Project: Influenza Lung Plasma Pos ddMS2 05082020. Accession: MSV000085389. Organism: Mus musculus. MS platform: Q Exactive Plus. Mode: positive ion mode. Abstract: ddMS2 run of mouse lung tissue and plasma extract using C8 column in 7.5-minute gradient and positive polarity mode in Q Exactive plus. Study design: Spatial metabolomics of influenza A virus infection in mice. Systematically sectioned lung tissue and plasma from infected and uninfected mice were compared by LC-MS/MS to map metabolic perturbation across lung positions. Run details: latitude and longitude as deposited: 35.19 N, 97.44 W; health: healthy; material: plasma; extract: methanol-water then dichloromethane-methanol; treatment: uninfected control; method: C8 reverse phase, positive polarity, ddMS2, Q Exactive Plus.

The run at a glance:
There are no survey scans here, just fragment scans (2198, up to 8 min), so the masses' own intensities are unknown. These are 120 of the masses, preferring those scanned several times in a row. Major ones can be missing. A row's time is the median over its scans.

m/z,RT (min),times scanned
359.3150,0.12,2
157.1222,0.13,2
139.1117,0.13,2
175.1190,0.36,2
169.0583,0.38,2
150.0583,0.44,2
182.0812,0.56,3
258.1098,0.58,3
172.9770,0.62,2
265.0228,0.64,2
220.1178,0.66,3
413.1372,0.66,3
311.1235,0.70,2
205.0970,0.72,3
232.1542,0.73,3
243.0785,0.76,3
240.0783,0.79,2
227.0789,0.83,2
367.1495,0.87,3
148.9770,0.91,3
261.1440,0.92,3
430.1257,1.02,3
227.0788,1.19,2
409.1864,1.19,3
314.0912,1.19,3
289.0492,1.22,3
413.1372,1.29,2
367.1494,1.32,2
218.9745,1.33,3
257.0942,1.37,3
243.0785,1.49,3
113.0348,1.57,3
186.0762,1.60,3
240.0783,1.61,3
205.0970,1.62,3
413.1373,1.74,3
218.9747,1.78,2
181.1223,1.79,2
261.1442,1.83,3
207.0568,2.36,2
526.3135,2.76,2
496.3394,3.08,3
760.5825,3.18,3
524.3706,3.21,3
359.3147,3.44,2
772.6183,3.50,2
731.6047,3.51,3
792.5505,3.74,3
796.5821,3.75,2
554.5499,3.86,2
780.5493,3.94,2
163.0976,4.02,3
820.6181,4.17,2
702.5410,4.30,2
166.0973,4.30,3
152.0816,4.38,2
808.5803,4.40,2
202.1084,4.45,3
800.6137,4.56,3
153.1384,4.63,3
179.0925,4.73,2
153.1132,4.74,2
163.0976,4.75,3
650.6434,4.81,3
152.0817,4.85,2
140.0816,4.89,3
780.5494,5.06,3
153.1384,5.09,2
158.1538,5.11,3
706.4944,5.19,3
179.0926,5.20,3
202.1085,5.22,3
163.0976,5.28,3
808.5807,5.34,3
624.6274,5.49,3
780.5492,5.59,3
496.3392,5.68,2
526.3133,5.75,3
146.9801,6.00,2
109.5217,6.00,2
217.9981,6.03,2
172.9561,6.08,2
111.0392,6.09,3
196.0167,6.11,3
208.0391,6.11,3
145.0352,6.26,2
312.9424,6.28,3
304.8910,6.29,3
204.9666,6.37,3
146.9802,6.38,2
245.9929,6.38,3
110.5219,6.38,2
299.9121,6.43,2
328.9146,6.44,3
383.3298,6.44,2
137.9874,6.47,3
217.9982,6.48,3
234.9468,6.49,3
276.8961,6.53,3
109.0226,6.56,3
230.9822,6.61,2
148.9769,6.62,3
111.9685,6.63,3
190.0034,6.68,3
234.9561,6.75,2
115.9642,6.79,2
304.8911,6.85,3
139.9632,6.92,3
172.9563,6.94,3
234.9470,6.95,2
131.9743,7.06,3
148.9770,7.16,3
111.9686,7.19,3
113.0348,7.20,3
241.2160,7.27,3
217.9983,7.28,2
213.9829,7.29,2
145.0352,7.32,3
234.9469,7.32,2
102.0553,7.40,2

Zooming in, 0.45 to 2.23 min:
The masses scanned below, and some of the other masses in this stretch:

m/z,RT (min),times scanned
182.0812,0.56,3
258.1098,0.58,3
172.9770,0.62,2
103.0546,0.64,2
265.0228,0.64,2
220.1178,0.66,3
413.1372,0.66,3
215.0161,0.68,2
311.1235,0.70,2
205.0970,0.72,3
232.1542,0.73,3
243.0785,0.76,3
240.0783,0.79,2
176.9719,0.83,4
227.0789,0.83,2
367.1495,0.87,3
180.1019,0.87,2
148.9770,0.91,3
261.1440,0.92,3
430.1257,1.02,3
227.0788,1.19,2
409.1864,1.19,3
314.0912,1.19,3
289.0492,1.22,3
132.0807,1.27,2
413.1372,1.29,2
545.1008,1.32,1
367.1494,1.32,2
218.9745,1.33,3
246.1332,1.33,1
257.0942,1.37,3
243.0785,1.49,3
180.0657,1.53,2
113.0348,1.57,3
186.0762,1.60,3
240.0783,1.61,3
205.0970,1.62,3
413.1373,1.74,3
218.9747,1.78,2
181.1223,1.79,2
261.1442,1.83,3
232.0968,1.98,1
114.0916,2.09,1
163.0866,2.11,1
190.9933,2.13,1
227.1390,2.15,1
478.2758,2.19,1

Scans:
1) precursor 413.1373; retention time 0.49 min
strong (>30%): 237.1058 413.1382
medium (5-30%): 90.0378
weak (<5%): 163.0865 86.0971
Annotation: C18H25N2O7S+; most likely C18H24N2O7S as [M+H]+. No structure assigned. Estimated probability 0.77.
Annotated peaks:
90.0378 C3H8NS+
237.1058 C12H17N2OS+
413.1382 C18H25N2O7S+ precursor
Ranked candidates for C18H24N2O7S [M+H]+:
Cc1cc(OC2OC(C(=O)O)C(O)C(O)C2O)cc(C)c1NC1=NCCCS1: 0.28
Cc1ccc(OC2OC(C(=O)O)C(O)C(O)C2O)c(C)c1NC1=NCCCS1: 0.26
something else: 0.46

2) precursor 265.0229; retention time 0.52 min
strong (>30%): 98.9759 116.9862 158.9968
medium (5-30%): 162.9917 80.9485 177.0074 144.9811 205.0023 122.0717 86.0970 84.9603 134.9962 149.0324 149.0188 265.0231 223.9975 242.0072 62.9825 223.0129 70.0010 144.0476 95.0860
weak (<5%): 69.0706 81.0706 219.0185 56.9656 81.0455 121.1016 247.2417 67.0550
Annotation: Likely calcium adduct ion: CaC7H13O8+. This scan alone may not settle the call. Estimated probability 0.90.

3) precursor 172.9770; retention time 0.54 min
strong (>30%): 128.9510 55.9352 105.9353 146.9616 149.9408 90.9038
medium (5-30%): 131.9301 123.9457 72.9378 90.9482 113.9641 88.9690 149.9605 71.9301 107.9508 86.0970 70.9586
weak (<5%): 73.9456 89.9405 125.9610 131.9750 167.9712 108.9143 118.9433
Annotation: Reads as inorganic or metal-containing ion. Estimated probability 0.80.

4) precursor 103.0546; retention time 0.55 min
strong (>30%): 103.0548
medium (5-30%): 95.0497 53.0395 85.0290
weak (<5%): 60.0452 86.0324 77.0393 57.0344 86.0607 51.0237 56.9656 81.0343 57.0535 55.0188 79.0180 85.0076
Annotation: The ion is C8H7+. This scan alone may not settle the call.

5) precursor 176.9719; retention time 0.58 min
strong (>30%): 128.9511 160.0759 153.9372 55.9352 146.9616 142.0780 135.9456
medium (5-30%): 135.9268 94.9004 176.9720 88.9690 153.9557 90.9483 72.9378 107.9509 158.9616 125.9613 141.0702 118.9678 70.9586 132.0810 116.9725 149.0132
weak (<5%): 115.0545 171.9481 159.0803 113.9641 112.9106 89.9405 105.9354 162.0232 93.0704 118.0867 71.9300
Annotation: Reads as inorganic or metal-containing ion. Estimated probability 0.80.

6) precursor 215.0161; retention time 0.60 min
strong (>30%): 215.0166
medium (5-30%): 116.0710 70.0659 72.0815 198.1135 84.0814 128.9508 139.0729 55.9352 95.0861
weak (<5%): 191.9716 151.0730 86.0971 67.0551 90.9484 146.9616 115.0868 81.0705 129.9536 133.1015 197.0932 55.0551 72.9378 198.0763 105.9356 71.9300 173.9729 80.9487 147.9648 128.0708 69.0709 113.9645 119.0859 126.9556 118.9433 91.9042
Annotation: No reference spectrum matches. No confident formula.

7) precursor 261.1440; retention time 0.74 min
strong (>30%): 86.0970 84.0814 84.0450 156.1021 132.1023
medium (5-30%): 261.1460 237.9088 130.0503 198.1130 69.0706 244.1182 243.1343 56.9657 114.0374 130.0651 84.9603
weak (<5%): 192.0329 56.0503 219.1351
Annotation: C11H21N2O5+; most likely C11H20N2O5 as [M+H]+. No structure assigned. Estimated probability 0.93.
Annotated peaks:
56.0503 C3H6N+
69.0706 C5H9+
84.0450 C4H6NO+
84.0814 C5H10N+
86.0970 C5H12N+
130.0503 C5H8NO3+
130.0651 C9H8N+
132.1023 C6H14NO2+
156.1021 C8H14NO2+
198.1130 C10H16NO3+ (CH5NO2 lost)
243.1343 C11H19N2O4+ (H2O lost)
244.1182 C11H18NO5+ (NH3 lost)
261.1460 C11H21N2O5+ precursor
Ranked candidates for C11H20N2O5 [M+H]+:
CC(=O)NC(CCCCNC(C)C(=O)O)C(=O)O: 0.12
2-(6-acetamidohexanoylamino)-3-hydroxypropanoic acid, CC(=O)NCCCCCC(=O)NC(CO)C(=O)O: 0.09
something else: 0.79

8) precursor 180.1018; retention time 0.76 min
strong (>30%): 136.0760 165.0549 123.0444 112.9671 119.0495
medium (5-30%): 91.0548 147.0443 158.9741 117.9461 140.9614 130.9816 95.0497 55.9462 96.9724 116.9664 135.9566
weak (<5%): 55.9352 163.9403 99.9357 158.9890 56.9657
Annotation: The ion is C10H14NO2+. Estimated probability 0.92.
Annotated peaks:
91.0548 C7H7+ (C3H7NO2 lost)
95.0497 C6H7O+ (C4H7NO lost)
119.0495 C8H7O+ (C2H7NO lost)
123.0444 C7H7O2+ (C3H7N lost)
136.0760 C8H10NO+ (C2H4O lost)

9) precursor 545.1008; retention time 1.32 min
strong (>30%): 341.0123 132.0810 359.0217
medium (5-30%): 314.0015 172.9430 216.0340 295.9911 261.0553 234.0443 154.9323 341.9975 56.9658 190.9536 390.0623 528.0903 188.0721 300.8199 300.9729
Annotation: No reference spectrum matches. Candidate ion formulas, none certain: C14H28N4NaO13P2+, score 0.27. Low-mass fragments fit 132.0810 C9H10N+.

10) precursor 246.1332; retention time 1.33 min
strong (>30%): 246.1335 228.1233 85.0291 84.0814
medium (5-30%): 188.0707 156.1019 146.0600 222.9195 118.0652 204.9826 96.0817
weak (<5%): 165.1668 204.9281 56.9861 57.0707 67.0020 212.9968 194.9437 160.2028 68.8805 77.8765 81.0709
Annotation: The ion is C11H20NO5+. Estimated probability 0.99.
Annotated peaks:
57.0707 C4H9+
81.0709 C6H9+
84.0814 C5H10N+
85.0291 C4H5O2+
96.0817 C6H10N+
118.0652 C8H8N+
146.0600 C9H8NO+
156.1019 C8H14NO2+ (C3H6O3 lost)
228.1233 C11H18NO4+ (H2O lost)
246.1335 C11H20NO5+ precursor

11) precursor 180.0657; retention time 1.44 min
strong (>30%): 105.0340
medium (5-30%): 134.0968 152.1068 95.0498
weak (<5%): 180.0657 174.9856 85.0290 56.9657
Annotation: The ion is C9H10NO3+. Estimated probability 1.00.
Annotated peaks:
95.0498 C6H7O+ (C3H3NO2 lost)
105.0340 C7H5O+ (C2H5NO2 lost)
180.0657 C9H10NO3+ precursor

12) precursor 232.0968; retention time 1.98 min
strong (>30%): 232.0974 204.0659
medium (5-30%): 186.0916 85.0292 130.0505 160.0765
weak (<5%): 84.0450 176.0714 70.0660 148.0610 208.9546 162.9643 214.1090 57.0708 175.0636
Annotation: Ion formula probably C13H14NO3+. Estimated probability 0.89.
Annotated peaks:
70.0660 C4H8N+
84.0450 C4H6NO+
85.0292 C4H5O2+
130.0505 C5H8NO3+
160.0765 C10H10NO+ (C3H4O2 lost)
176.0714 C10H10NO2+ (C3H4O lost)
186.0916 C12H12NO+ (CH2O2 lost)
204.0659 C11H10NO3+ (C2H4 lost)
232.0974 C13H14NO3+ precursor

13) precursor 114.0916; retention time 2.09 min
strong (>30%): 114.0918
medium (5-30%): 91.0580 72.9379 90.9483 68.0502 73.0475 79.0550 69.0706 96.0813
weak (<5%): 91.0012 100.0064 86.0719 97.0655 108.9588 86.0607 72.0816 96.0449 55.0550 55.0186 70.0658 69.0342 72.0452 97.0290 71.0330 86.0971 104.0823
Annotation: C6H12NO+; most likely C6H11NO as [M+H]+. No structure assigned.

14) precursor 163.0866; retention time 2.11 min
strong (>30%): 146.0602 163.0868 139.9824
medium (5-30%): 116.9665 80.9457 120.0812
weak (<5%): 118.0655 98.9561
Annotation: The ion is C9H11N2O+. Estimated probability 0.99.
Annotated peaks:
118.0655 C8H8N+ (CH3NO lost)
120.0812 C8H10N+ (HNCO lost)
146.0602 C9H8NO+ (NH3 lost)
163.0868 C9H11N2O+ precursor

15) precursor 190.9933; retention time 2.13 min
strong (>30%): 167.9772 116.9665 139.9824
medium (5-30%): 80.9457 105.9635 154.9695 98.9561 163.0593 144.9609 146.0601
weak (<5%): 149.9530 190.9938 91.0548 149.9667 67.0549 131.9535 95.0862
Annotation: Reads as inorganic or metal-containing ion. Estimated probability 0.80.

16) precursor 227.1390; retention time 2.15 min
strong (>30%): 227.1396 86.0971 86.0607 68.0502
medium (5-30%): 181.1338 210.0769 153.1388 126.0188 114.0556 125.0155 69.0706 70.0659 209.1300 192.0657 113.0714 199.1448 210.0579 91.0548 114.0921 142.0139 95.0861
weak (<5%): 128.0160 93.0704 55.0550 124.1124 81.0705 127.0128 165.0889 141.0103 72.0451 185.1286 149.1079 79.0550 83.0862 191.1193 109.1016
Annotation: Tentatively cyclo(L-Leu-L-4-Hyp), CC(C)CC1NC(=O)C2CC(O)CN2C1=O or a related isomer (C11H18N2O3, [M+H]+). Estimated probability 0.67.
Annotated peaks:
55.0550 C4H7+
68.0502 C4H6N+
69.0706 C5H9+
70.0659 C4H8N+
72.0451 C3H6NO+
79.0550 C6H7+
81.0705 C6H9+
86.0607 C4H8NO+
86.0971 C5H12N+
91.0548 C7H7+
93.0704 C7H9+
95.0861 C7H11+
113.0714 C5H9N2O+
114.0556 C5H8NO2+
114.0921 C6H12NO+
124.1124 C8H14N+
126.0188 C5H4NO3+
149.1079 C9H13N2+ (C2H6O3 lost)
153.1388 C9H17N2+ (C2H2O3 lost)
181.1338 C10H17N2O+ (CH2O2 lost)
185.1286 C9H17N2O2+ (C2H2O lost)
199.1448 C10H19N2O2+ (CO lost)
209.1300 C11H17N2O2+ (H2O lost)
227.1396 C11H19N2O3+ precursor
Ranked candidates for C11H18N2O3 [M+H]+:
cyclo(L-Leu-L-4-Hyp), CC(C)CC1NC(=O)C2CC(O)CN2C1=O: 0.40
CC(C)CC1NC(=O)C2C(O)CCN2C1=O: 0.26
CCC(C)C1NC(=O)C2C(O)CCN2C1=O: 0.05
CCC(C)C1NC(=O)C2CCC(O)N2C1=O: 0.04
CC(C)CC1N=C(O)C2CCC(O)N2C1=O: 0.03
something else: 0.22

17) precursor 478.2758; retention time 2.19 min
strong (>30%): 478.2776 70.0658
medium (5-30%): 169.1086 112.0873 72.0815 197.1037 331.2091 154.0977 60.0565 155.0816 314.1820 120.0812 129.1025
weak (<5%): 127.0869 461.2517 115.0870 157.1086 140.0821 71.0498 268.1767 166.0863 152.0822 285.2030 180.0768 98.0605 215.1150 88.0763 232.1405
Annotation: C22H36N7O5+; most likely C22H35N7O5 as [M+H]+. No structure assigned. Estimated probability 0.98.
Annotated peaks:
70.0658 C4H8N+
71.0498 C4H7O+
72.0815 C4H10N+
98.0605 C5H8NO+
112.0873 C5H10N3+
115.0870 C5H11N2O+
120.0812 C8H10N+
127.0869 C6H11N2O+
129.1025 C6H13N2O+
140.0821 C6H10N3O+
152.0822 C7H10N3O+
154.0977 C7H12N3O+
155.0816 C7H11N2O2+
157.1086 C6H13N4O+
166.0863 C9H12NO2+
169.1086 C7H13N4O+
180.0768 C8H10N3O2+
197.1037 C8H13N4O2+
215.1150 C8H15N4O3+
331.2091 C13H27N6O4+
461.2517 C22H33N6O5+ (NH3 lost)
478.2776 C22H36N7O5+ precursor
Ranked candidates for C22H35N7O5 [M+H]+:
CC(C)C(NC(=O)CNC(=O)C(N)CCCNC(=N)N)C(=O)NC(Cc1ccccc1)C(=O)O (in silico): 0.19
something else: 0.81

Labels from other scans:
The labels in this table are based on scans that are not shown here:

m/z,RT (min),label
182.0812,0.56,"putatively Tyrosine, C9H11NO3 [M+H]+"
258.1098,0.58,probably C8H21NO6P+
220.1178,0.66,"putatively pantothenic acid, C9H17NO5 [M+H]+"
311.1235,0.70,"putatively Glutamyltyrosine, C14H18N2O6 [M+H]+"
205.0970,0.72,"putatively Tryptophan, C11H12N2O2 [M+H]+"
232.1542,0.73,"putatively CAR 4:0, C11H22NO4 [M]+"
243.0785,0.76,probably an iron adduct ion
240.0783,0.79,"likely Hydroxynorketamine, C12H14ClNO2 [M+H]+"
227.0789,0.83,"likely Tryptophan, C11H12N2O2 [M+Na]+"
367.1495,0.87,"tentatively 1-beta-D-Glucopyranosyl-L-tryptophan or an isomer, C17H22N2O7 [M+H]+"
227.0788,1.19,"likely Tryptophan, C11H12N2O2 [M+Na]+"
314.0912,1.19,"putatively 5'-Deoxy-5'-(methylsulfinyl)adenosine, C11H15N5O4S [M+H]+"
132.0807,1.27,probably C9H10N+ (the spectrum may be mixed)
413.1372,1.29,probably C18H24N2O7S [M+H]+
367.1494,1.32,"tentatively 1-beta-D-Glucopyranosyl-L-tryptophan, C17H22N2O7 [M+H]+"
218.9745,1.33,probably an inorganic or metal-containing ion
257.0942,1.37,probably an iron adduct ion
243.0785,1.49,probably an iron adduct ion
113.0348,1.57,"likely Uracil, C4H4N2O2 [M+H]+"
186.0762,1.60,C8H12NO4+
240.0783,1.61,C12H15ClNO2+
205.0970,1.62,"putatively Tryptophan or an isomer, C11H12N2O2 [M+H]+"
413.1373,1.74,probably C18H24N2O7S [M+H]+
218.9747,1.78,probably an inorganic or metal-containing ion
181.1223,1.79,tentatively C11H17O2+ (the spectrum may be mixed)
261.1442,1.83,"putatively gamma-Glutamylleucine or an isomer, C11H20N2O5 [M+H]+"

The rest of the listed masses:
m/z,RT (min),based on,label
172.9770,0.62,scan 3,probably an inorganic or metal-containing ion
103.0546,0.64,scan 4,probably C8H7+
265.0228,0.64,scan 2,probably a calcium adduct ion
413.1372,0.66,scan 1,probably C18H24N2O7S [M+H]+
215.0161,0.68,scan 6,unknown
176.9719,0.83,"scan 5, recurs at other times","probably an inorganic or metal-containing ion (perhaps background, or a peak's tail)"
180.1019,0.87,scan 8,C10H14NO2+
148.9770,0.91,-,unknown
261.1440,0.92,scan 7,probably C11H20N2O5 [M+H]+
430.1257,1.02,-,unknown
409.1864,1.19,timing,probably [2M+H]+ of the molecule that gives 227.0788 (likely Tryptophan)
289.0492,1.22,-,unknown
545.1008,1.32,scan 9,unknown
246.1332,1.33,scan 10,C11H20NO5+
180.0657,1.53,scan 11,C9H10NO3+
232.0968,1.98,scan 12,tentatively C13H14NO3+
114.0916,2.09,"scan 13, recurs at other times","probably C6H11NO [M+H]+ (perhaps background, or a peak's tail)"
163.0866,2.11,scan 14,C9H11N2O+
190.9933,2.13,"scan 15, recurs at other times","probably an inorganic or metal-containing ion (perhaps background, or a peak's tail)"
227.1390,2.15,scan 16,"tentatively cyclo(L-Leu-L-4-Hyp) or an isomer, C11H18N2O3 [M+H]+"
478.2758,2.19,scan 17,probably C22H35N7O5 [M+H]+

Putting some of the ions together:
- At 1.19 min, 2 masses probably come from one molecule, likely Tryptophan (C11H12N2O2): 227.0788 [M+Na]+ and 409.1864 [2M+H]+.